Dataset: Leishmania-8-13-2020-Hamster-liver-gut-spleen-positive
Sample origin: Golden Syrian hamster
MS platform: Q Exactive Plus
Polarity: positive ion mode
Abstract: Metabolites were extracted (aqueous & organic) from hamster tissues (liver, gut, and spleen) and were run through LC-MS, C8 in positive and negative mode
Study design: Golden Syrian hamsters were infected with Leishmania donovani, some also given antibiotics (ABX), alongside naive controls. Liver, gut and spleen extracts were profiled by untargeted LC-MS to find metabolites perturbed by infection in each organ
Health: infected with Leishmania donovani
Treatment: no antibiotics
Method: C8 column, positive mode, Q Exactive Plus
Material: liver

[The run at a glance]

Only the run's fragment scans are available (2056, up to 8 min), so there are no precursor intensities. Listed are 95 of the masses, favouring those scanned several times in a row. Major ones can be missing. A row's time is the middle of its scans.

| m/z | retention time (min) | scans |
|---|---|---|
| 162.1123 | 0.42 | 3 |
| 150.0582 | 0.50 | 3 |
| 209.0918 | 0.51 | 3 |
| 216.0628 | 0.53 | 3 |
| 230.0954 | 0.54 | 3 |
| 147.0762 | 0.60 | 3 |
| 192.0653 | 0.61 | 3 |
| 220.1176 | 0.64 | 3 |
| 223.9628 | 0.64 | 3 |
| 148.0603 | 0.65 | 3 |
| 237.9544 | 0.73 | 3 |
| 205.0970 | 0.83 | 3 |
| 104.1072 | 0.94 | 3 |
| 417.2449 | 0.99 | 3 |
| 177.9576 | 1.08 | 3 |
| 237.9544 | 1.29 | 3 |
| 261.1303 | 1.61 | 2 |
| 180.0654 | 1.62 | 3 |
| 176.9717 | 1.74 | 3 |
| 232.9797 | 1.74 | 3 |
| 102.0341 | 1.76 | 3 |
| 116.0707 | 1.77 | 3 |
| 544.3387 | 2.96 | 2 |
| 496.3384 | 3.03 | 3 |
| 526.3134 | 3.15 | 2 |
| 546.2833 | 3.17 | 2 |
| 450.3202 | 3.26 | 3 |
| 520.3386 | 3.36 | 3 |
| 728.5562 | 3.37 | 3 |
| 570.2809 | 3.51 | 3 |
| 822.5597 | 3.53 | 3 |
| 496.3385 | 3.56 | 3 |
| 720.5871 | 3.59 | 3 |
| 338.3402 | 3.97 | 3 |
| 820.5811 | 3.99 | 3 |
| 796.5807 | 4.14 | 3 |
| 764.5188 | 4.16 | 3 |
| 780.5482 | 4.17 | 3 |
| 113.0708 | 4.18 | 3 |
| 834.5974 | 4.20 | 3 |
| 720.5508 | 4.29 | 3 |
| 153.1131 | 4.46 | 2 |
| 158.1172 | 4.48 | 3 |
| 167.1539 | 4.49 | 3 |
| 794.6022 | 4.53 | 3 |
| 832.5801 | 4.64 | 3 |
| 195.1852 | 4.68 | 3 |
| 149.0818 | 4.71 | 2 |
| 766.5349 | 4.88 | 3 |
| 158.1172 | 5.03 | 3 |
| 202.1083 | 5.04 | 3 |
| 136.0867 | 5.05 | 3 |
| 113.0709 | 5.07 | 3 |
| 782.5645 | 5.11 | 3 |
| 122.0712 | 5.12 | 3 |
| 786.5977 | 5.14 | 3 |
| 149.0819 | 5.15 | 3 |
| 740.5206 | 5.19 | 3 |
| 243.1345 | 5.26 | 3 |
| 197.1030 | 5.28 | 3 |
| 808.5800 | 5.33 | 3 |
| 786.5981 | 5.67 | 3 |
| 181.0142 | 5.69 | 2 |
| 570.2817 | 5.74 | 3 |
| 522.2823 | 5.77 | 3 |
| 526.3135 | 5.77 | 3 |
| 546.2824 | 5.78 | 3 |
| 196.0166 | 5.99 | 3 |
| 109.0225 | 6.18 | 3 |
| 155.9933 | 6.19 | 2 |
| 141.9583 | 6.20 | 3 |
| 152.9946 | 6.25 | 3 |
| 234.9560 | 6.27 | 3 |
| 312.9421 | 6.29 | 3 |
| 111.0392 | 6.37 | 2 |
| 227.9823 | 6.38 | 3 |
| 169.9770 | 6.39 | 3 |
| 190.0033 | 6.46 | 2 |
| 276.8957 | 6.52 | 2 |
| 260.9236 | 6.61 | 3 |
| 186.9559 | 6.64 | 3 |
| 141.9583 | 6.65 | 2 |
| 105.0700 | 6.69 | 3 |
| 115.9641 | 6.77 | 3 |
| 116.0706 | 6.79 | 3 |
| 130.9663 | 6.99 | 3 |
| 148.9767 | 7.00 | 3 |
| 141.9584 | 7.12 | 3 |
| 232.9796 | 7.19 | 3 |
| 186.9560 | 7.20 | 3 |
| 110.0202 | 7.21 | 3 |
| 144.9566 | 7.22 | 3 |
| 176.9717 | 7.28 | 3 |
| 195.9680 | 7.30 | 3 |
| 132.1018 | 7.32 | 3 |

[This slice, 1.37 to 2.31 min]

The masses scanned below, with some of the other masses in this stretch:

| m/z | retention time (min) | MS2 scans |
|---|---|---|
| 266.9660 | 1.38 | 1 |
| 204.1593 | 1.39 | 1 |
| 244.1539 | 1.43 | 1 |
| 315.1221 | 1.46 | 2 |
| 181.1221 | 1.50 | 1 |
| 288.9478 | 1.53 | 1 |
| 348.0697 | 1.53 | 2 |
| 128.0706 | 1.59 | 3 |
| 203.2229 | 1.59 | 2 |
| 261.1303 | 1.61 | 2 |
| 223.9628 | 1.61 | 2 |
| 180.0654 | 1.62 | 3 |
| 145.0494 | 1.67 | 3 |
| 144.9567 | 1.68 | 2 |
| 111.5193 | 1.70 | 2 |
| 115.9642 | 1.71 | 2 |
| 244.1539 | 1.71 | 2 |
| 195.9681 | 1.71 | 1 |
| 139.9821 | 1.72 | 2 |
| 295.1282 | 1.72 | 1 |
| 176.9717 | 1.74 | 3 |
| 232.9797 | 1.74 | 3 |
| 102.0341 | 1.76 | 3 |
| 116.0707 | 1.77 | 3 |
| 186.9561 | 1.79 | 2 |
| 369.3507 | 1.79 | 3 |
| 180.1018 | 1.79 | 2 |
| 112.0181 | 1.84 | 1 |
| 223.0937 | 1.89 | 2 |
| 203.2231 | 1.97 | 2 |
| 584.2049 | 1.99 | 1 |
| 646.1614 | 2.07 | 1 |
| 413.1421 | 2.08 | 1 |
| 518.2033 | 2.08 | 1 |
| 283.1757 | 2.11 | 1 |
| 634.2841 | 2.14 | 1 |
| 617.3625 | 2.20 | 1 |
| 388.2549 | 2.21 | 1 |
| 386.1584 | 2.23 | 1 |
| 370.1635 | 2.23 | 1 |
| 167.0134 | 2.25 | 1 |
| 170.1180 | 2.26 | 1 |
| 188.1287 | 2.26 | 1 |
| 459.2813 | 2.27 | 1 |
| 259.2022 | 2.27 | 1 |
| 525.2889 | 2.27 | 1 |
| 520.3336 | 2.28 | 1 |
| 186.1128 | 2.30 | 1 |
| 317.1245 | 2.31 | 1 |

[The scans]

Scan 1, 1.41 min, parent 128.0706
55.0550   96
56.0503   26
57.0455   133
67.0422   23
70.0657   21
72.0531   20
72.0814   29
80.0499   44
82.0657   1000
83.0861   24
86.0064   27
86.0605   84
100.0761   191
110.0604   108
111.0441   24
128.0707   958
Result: The ion is C6H10NO2+. Confidence 1.00.
Peaks: m/z 128.0707 precursor; m/z 110.0604 C6H8NO+ (H2O lost); m/z 100.0761 C5H10NO+ (CO lost); m/z 86.0605 C4H8NO+ (C2H2O lost); m/z 82.0657 C5H8N+ (CH2O2 lost); m/z 80.0499 C5H6N+ (CH4O2 lost); m/z 55.0550 C4H7+ (C2H3NO2 lost)

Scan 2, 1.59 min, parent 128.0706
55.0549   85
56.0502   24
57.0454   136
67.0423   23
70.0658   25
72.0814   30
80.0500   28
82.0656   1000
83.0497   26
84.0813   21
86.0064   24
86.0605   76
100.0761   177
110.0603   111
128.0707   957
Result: The ion is C6H10NO2+. Confidence 1.00.
Peaks: m/z 128.0707 precursor; m/z 110.0603 C6H8NO+ (H2O lost); m/z 100.0761 C5H10NO+ (CO lost); m/z 86.0605 C4H8NO+ (C2H2O lost); m/z 82.0656 C5H8N+ (CH2O2 lost); m/z 55.0549 C4H7+ (C2H3NO2 lost)

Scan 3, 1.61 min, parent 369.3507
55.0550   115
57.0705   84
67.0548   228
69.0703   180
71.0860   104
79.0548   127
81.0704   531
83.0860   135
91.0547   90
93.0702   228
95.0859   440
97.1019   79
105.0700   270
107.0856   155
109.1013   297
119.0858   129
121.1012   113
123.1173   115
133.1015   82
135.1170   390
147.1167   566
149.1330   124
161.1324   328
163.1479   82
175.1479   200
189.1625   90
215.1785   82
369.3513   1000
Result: The ion is best explained as C27H45+.
Peaks: m/z 369.3513 precursor; m/z 175.1479 C13H19+; m/z 163.1479 C12H19+; m/z 161.1324 C12H17+; m/z 149.1330 C11H17+; m/z 147.1167 C11H15+; m/z 135.1170 C10H15+; m/z 133.1015 C10H13+; m/z 123.1173 C9H15+; m/z 121.1012 C9H13+; m/z 119.0858 C9H11+; m/z 109.1013 C8H13+; m/z 107.0856 C8H11+; m/z 105.0700 C8H9+; m/z 97.1019 C7H13+; m/z 95.0859 C7H11+; m/z 93.0702 C7H9+; m/z 91.0547 C7H7+; m/z 83.0860 C6H11+; m/z 81.0704 C6H9+; m/z 79.0548 C6H7+; m/z 71.0860 C5H11+; m/z 69.0703 C5H9+; m/z 67.0548 C5H7+; m/z 57.0705 C4H9+; m/z 55.0550 C4H7+

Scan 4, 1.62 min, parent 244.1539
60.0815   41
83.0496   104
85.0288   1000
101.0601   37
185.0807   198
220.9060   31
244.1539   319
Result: C12H22NO4, seen as [M]+: CAR 5:1. Double-bond position and branching are not determined.
Peaks: m/z 244.1539 precursor; m/z 185.0807 C9H13O4+ (C3H9N lost); m/z 101.0601 C5H9O2+; m/z 85.0288 C4H5O2+; m/z 83.0496 C5H7O+; m/z 60.0815 C3H10N+

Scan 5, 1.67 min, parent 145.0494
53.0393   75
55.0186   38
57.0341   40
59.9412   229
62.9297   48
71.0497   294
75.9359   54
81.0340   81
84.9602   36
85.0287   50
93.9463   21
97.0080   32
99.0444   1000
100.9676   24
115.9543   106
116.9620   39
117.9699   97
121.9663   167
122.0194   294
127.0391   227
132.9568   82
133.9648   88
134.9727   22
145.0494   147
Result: The ion is C6H9O4+. Confidence 1.00.
Peaks: m/z 145.0494 precursor; m/z 127.0391 C6H7O3+ (H2O lost); m/z 99.0444 C5H7O2+ (CH2O2 lost); m/z 85.0287 C4H5O2+ (C2H4O2 lost); m/z 81.0340 C5H5O+ (CH2O2 + H2O lost); m/z 71.0497 C4H7O+ (C2H2O3 lost); m/z 57.0341 C3H5O+ (C3H4O3 lost); m/z 53.0393 C4H5+ (C2H4O4 lost)

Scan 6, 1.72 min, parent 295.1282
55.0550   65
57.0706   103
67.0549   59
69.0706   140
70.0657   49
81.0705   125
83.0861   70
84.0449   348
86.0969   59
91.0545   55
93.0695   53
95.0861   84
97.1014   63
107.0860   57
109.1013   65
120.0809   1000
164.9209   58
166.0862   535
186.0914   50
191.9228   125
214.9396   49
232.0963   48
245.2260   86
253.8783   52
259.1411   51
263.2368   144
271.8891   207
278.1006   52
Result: C14H18N2O5, seen as [M+H]+; assigned to Glutamylphenylalanine, NC(CCC(=O)NC(Cc1ccccc1)C(=O)O)C(=O)O. Confidence 1.00. Class: Carboxylic acids and derivatives.
Peaks: m/z 232.0963 C13H14NO3+ (CH5NO2 lost); m/z 186.0914 C12H12NO+; m/z 166.0862 C9H12NO2+; m/z 120.0809 C8H10N+ phenylalanine immonium; m/z 109.1013 C8H13+; m/z 107.0860 C8H11+; m/z 97.1014 C7H13+; m/z 95.0861 C7H11+; m/z 93.0695 C7H9+; m/z 91.0545 C7H7+ benzyl/tropylium; m/z 86.0969 C5H12N+; m/z 84.0449 C4H6NO+; m/z 83.0861 C6H11+; m/z 81.0705 C6H9+; m/z 70.0657 C4H8N+; m/z 69.0706 C5H9+; m/z 67.0549 C5H7+; m/z 57.0706 C4H9+; m/z 55.0550 C4H7+
Chance of each structure for C14H18N2O5 [M+H]+: Glutamylphenylalanine, NC(CCC(=O)NC(Cc1ccccc1)C(=O)O)C(=O)O: 100%; none of these: 0%

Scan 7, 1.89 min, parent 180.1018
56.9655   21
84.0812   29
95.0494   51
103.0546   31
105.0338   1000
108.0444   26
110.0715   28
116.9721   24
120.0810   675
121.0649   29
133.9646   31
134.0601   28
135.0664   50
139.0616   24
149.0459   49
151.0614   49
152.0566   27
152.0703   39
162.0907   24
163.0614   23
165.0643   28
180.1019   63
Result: Likely formula C10H13NO2 ([M+H]+, ion C10H14NO2+). Confidence 0.95.
Peaks: m/z 180.1019 precursor; m/z 120.0810 C8H10N+ (C2H4O2 lost); m/z 105.0338 C7H5O+ (C3H9NO lost); m/z 95.0494 C6H7O+ (C4H7NO lost)
Chance of each structure for C10H13NO2 [M+H]+: Methyl l-phenylalaninate, COC(=O)C(N)Cc1ccccc1: 27%; none of these: 73%

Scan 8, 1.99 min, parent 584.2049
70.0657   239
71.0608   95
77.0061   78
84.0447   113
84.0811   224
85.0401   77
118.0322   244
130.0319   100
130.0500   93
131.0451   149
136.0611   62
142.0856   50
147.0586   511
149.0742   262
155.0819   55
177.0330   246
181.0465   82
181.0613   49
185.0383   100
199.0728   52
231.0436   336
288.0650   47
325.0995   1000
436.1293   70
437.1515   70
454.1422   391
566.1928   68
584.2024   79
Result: Likely formula C21H37N5O10S2 ([M+H]+, ion C21H38N5O10S2+). Confidence 0.94.
Peaks: m/z 584.2024 precursor; m/z 199.0728 C8H11N2O4+; m/z 181.0613 C8H9N2O3+; m/z 155.0819 C7H11N2O2+; m/z 149.0742 C5H13N2OS+; m/z 147.0586 C5H11N2OS+; m/z 136.0611 C4H10NO4+; m/z 131.0451 C4H7N2O3+; m/z 130.0500 C5H8NO3+; m/z 130.0319 C5H8NOS+; m/z 118.0322 C4H8NOS+; m/z 85.0401 C3H5N2O+; m/z 84.0811 C5H10N+; m/z 84.0447 C4H6NO+; m/z 77.0061 C2H5OS+; m/z 71.0608 C3H7N2+; m/z 70.0657 C4H8N+
Chance of each structure for C21H37N5O10S2 [M+H]+: CC(C)(CO)C(O)C(=O)NCCC(=O)NCCSSCC(NC(=O)CCC(N)C(=O)O)C(=O)NCC(=O)O (in silico): 23%; none of these: 77%

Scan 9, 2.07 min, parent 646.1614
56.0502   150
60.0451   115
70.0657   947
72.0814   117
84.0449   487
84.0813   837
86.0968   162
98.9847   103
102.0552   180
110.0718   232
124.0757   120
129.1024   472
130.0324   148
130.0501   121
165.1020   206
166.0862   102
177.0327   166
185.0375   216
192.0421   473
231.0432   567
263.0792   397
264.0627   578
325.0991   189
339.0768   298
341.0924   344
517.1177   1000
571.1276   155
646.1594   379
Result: Fragments with one fitting formula: 130.0501 C5H8NO3+, 102.0552 C4H8NO2+, 86.0968 C5H12N+, 84.0813 C5H10N+, 84.0449 C4H6NO+, 72.0814 C4H10N+, 70.0657 C4H8N+, 60.0451 C2H6NO+, 56.0502 C3H6N+. Commonly read as 86.0968 (leucine or isoleucine immonium), 84.0813 (lysine or pipecolate immonium), 84.0449 (glutamate or glutamine fragment), though other structures fit.

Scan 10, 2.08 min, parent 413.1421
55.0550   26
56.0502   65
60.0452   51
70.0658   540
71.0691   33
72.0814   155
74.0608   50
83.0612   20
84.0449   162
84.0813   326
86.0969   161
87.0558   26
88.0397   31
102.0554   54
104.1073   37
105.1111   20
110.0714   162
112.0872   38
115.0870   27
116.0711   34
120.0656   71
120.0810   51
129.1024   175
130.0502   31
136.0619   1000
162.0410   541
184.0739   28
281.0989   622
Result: Likely N6-Threonylcarbamoyladenosine, CC(O)C(NC(=O)Nc1ncnc2c1ncn2C1OC(CO)C(O)C1O)C(=O)O (C15H20N6O8, [M+H]+). Confidence 0.72.
Peaks: m/z 136.0619 C5H6N5+ protonated adenine; m/z 129.1024 C6H13N2O+; m/z 120.0810 C8H10N+; m/z 120.0656 C4H10NO3+; m/z 110.0714 C5H8N3+; m/z 102.0554 C4H8NO2+; m/z 86.0969 C5H12N+; m/z 84.0813 C5H10N+; m/z 84.0449 C4H6NO+; m/z 74.0608 C3H8NO+; m/z 72.0814 C4H10N+; m/z 70.0658 C4H8N+; m/z 60.0452 C2H6NO+; m/z 56.0502 C3H6N+
Chance of each structure for C15H20N6O8 [M+H]+: N6-Threonylcarbamoyladenosine, CC(O)C(NC(=O)Nc1ncnc2c1ncn2C1OC(CO)C(O)C1O)C(=O)O: 72%; CC(O)C(NC(=O)Nc1ncnc2nc[nH]c12)C(=O)OC1OC(CO)C(O)C1O: 3%; none of these: 25%

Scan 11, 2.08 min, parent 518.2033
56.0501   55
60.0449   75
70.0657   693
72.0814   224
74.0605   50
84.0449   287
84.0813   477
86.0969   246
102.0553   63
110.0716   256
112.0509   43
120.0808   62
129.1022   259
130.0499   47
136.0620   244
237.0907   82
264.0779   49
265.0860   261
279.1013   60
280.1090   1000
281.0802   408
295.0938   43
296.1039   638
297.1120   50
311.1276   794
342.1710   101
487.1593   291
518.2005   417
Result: Fragments with one fitting formula: 120.0808 C8H10N+, 110.0716 C5H8N3+, 102.0553 C4H8NO2+, 86.0969 C5H12N+, 84.0813 C5H10N+, 84.0449 C4H6NO+, 72.0814 C4H10N+, 70.0657 C4H8N+, 60.0449 C2H6NO+, 56.0501 C3H6N+. Commonly read as 110.0716 (histidine immonium), 86.0969 (leucine or isoleucine immonium), 84.0813 (lysine or pipecolate immonium), though other structures fit.

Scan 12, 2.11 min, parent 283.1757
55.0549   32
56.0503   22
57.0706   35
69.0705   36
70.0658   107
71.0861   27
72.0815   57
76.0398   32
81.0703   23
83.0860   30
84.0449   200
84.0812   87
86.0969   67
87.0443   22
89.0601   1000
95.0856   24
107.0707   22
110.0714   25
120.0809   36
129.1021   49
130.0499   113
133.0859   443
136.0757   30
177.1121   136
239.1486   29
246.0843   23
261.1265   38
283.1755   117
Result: Ranked ion formulas (unconfirmed): C13H23N4O3+, score 0.68. If right, neutral C13H22N4O3, [M+H]+. Assuming C13H23N4O3+: assigned product ions: 130.0499 C5H8NO3+, 129.1021 C6H13N2O+, 86.0969 C5H12N+, 84.0812 C5H10N+, 84.0449 C4H6NO+, 72.0815 C4H10N+, 70.0658 C4H8N+.

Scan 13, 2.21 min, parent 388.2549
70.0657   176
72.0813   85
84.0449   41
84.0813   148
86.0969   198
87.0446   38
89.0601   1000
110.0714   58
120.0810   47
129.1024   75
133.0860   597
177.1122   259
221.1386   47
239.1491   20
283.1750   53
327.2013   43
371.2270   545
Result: Likely Octaethylene glycol, OCCOCCOCCOCCOCCOCCOCCOCCO (C16H34O9, [M+NH4]+). Confidence 0.88.
Peaks: m/z 371.2270 C16H35O9+ (NH3 lost); m/z 327.2013 C14H31O8+ (C2H7NO lost); m/z 283.1750 C12H27O7+; m/z 177.1122 C8H17O4+; m/z 133.0860 C6H13O3+; m/z 89.0601 C4H9O2+
Chance of each structure for C16H34O9 [M+NH4]+: Octaethylene glycol, OCCOCCOCCOCCOCCOCCOCCOCCO: 88%; none of these: 12%

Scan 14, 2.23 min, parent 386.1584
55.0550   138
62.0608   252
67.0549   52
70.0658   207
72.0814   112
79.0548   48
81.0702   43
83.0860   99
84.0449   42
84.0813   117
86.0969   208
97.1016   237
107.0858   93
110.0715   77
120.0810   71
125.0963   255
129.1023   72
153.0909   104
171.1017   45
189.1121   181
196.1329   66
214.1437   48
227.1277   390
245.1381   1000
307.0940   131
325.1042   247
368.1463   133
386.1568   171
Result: Tentatively the lipid LPE 9:1;O2 (C14H28NO9P, [M+H]+). Confidence 0.67.
Peaks: m/z 386.1568 precursor; m/z 368.1463 C14H27NO8P+ (H2O lost); m/z 325.1042 C12H22O8P+ (C2H7NO lost); m/z 307.0940 C12H20O7P+; m/z 245.1381 C12H21O5+; m/z 227.1277 C12H19O4+; m/z 214.1437 C11H20NO3+; m/z 196.1329 C11H18NO2+; m/z 189.1121 C9H17O4+; m/z 171.1017 C9H15O3+; m/z 153.0909 C9H13O2+; m/z 125.0963 C8H13O+; m/z 120.0810 C8H10N+; m/z 107.0858 C8H11+; m/z 97.1016 C7H13+; m/z 86.0969 C5H12N+; m/z 84.0813 C5H10N+; m/z 84.0449 C4H6NO+; m/z 83.0860 C6H11+; m/z 81.0702 C6H9+; m/z 79.0548 C6H7+; m/z 72.0814 C4H10N+; m/z 70.0658 C4H8N+; m/z 67.0549 C5H7+; m/z 62.0608 C2H8NO+; m/z 55.0550 C4H7+

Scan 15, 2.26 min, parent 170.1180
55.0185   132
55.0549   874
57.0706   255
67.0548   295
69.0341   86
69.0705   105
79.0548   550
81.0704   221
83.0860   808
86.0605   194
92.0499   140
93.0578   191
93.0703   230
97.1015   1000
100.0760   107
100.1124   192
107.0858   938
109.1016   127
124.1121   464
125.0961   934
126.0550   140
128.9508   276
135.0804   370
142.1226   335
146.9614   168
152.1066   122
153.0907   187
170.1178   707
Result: The ion is C9H16NO2+. Confidence 1.00.
Peaks: m/z 170.1178 precursor; m/z 153.0907 C9H13O2+ (NH3 lost); m/z 152.1066 C9H14NO+ (H2O lost); m/z 142.1226 C8H16NO+ (CO lost); m/z 135.0804 C9H11O+ (H2O + NH3 lost); m/z 126.0550 C6H8NO2+ (C3H8 lost); m/z 125.0961 C8H13O+ (CH3NO lost); m/z 124.1121 C8H14N+ (CH2O2 lost); m/z 109.1016 C8H13+ (CH3NO2 lost); m/z 107.0858 C8H11+ (CH5NO2 lost); m/z 100.1124 C6H14N+ (C3H2O2 lost); m/z 100.0760 C5H10NO+ (C4H6O lost); m/z 97.1015 C7H13+ (C2H3NO2 lost); m/z 93.0703 C7H9+ (C2H7NO2 lost); m/z 93.0578 C6H7N+•; m/z 92.0499 C6H6N+; m/z 86.0605 C4H8NO+ (C5H8O lost); m/z 83.0860 C6H11+ (C3H5NO2 lost); m/z 81.0704 C6H9+ (C3H7NO2 lost); m/z 79.0548 C6H7+ (C3H9NO2 lost); m/z 69.0705 C5H9+; m/z 69.0341 C4H5O+; m/z 67.0548 C5H7+; m/z 57.0706 C4H9+; m/z 55.0549 C4H7+; m/z 55.0185 C3H3O+

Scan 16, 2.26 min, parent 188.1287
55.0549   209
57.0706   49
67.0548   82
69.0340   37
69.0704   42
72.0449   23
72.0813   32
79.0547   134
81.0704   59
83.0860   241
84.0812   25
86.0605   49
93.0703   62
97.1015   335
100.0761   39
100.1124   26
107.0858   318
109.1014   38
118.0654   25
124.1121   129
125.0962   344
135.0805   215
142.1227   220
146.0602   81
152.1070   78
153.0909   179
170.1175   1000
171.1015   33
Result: Tentatively 9-amino-9-oxononanoic acid, NC(=O)CCCCCCCC(=O)O (C9H17NO3, [M+H]+). Confidence 0.52. Class: Fatty Acyls.
Peaks: m/z 170.1175 C9H16NO2+ (H2O lost); m/z 153.0909 C9H13O2+ (H2O + NH3 lost); m/z 152.1070 C9H14NO+ (2 H2O lost); m/z 142.1227 C8H16NO+ (CH2O2 lost); m/z 135.0805 C9H11O+ (2 H2O + NH3 lost); m/z 125.0962 C8H13O+ (CH5NO2 lost); m/z 124.1121 C8H14N+ (CH2O2 + H2O lost); m/z 107.0858 C8H11+; m/z 97.1015 C7H13+ (C2H5NO3 lost); m/z 93.0703 C7H9+; m/z 86.0605 C4H8NO+; m/z 83.0860 C6H11+; m/z 81.0704 C6H9+; m/z 79.0547 C6H7+; m/z 69.0704 C5H9+; m/z 67.0548 C5H7+; m/z 57.0706 C4H9+; m/z 55.0549 C4H7+
Chance of each structure for C9H17NO3 [M+H]+: 9-amino-9-oxononanoic acid, NC(=O)CCCCCCCC(=O)O: 52%; 8-amino-7-oxononanoic acid, CC(N)C(=O)CCCCCC(=O)O: 7%; 8-amino-2-methyl-8-oxooctanoic acid, CC(CCCCCC(N)=O)C(=O)O: 5%; none of these: 36%

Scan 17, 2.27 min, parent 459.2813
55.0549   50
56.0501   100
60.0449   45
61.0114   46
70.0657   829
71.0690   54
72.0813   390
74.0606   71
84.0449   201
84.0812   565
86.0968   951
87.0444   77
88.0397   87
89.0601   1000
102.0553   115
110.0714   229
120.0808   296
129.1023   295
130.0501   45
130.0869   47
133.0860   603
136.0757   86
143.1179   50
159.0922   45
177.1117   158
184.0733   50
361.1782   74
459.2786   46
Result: Fragments with one fitting formula: 120.0808 C8H10N+, 110.0714 C5H8N3+, 102.0553 C4H8NO2+, 89.0601 C4H9O2+, 88.0397 C3H6NO2+, 87.0444 C4H7O2+, 86.0968 C5H12N+, 84.0812 C5H10N+, 84.0449 C4H6NO+, 74.0606 C3H8NO+, 72.0813 C4H10N+, 70.0657 C4H8N+, 56.0501 C3H6N+. Commonly read as 120.0808 (phenylalanine immonium), 110.0714 (histidine immonium), 89.0601 (polyethylene glycol unit), though other structures fit.

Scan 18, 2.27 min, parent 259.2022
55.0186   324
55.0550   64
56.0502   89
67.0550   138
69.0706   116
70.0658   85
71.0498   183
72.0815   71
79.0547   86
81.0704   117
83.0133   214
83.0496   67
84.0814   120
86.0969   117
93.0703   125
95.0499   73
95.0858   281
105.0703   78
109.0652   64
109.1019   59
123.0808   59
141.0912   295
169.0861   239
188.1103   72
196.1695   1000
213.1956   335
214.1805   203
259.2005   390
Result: Tentative composition C13H27N2O3+. Confidence 0.72.
Peaks: m/z 259.2005 precursor; m/z 214.1805 C12H24NO2+ (CH3NO lost); m/z 196.1695 C12H22NO+ (CH5NO2 lost); m/z 141.0912 C8H13O2+; m/z 123.0808 C8H11O+; m/z 109.1019 C8H13+; m/z 109.0652 C7H9O+; m/z 105.0703 C8H9+; m/z 95.0858 C7H11+; m/z 95.0499 C6H7O+; m/z 93.0703 C7H9+; m/z 86.0969 C5H12N+; m/z 84.0814 C5H10N+; m/z 83.0496 C5H7O+; m/z 83.0133 C4H3O2+; m/z 81.0704 C6H9+; m/z 79.0547 C6H7+; m/z 72.0815 C4H10N+; m/z 71.0498 C4H7O+; m/z 70.0658 C4H8N+; m/z 69.0706 C5H9+; m/z 67.0550 C5H7+; m/z 56.0502 C3H6N+; m/z 55.0550 C4H7+; m/z 55.0186 C3H3O+

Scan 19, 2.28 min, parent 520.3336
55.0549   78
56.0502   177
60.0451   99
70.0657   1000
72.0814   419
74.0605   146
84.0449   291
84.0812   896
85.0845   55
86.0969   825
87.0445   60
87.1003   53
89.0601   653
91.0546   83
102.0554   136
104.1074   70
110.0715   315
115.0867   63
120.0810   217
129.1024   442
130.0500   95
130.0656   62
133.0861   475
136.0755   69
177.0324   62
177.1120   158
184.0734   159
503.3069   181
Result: Tentative composition C22H50NO12+. This scan alone may not settle the call. Confidence 0.80.
Peaks: m/z 503.3069 C22H47O12+ (NH3 lost); m/z 177.1120 C8H17O4+; m/z 133.0861 C6H13O3+; m/z 91.0546 C7H7+; m/z 89.0601 C4H9O2+; m/z 87.0445 C4H7O2+; m/z 55.0549 C4H7+

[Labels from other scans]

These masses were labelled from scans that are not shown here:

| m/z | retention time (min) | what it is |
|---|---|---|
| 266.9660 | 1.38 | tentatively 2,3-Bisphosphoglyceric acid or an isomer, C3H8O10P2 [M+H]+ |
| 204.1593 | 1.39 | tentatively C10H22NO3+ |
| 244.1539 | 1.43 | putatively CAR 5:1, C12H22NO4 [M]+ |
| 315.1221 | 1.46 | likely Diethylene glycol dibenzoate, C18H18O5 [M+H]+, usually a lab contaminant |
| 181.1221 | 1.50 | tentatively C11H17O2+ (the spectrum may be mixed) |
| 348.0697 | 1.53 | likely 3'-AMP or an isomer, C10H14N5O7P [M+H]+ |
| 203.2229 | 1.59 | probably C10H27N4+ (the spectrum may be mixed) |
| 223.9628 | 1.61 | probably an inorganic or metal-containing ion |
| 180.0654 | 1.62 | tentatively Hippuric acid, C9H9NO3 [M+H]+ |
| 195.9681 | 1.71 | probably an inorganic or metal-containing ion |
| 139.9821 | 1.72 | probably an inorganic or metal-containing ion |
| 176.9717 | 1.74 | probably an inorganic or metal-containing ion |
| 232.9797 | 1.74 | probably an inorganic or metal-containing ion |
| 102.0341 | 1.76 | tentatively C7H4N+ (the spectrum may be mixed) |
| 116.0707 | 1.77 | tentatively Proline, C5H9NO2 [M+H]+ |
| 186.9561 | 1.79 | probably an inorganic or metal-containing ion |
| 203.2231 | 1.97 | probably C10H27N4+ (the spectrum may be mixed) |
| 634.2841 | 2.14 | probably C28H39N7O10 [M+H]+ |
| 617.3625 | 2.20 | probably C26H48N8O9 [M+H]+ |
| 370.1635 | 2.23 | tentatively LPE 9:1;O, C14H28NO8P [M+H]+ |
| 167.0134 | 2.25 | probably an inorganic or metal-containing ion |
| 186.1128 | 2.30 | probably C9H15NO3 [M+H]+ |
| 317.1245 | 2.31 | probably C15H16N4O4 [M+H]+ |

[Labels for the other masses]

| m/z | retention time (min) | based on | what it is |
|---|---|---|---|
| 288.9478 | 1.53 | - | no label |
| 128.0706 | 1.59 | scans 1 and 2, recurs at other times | C6H10NO2+ (perhaps background, or a peak's tail) |
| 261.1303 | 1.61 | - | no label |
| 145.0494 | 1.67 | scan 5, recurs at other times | C6H9O4+ (perhaps background, or a peak's tail) |
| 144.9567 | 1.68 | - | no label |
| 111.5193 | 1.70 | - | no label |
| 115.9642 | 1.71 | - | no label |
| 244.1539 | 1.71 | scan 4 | putatively CAR 5:1, C12H22NO4 [M]+ |
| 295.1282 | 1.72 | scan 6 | Glutamylphenylalanine, C14H18N2O5 [M+H]+ |
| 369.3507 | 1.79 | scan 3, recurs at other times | C27H45+ (perhaps background, or a peak's tail) |
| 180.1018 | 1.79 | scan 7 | probably C10H13NO2 [M+H]+ |
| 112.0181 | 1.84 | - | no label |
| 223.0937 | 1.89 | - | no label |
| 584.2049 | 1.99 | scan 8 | probably C21H37N5O10S2 [M+H]+ |
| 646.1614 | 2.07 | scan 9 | no label |
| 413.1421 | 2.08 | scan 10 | likely N6-Threonylcarbamoyladenosine, C15H20N6O8 [M+H]+ |
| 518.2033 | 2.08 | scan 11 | no label |
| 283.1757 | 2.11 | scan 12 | no label |
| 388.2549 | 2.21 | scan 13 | likely Octaethylene glycol, C16H34O9 [M+NH4]+, usually a lab contaminant |
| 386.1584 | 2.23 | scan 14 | tentatively LPE 9:1;O2, C14H28NO9P [M+H]+ |
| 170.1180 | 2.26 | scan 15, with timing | probably [M+H-H2O]+ of the molecule that gives 188.1287 (tentatively 9-amino-9-oxononanoic acid) |
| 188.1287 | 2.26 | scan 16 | tentatively 9-amino-9-oxononanoic acid, C9H17NO3 [M+H]+ |
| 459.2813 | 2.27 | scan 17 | no label |
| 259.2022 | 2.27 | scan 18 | tentatively C13H27N2O3+ |
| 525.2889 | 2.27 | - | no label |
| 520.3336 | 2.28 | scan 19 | tentatively C22H50NO12+ |

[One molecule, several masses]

- At 2.26 min, 2 masses probably come from one molecule, tentatively 9-amino-9-oxononanoic acid (C9H17NO3): 188.1287 [M+H]+ and 170.1180 [M+H-H2O]+.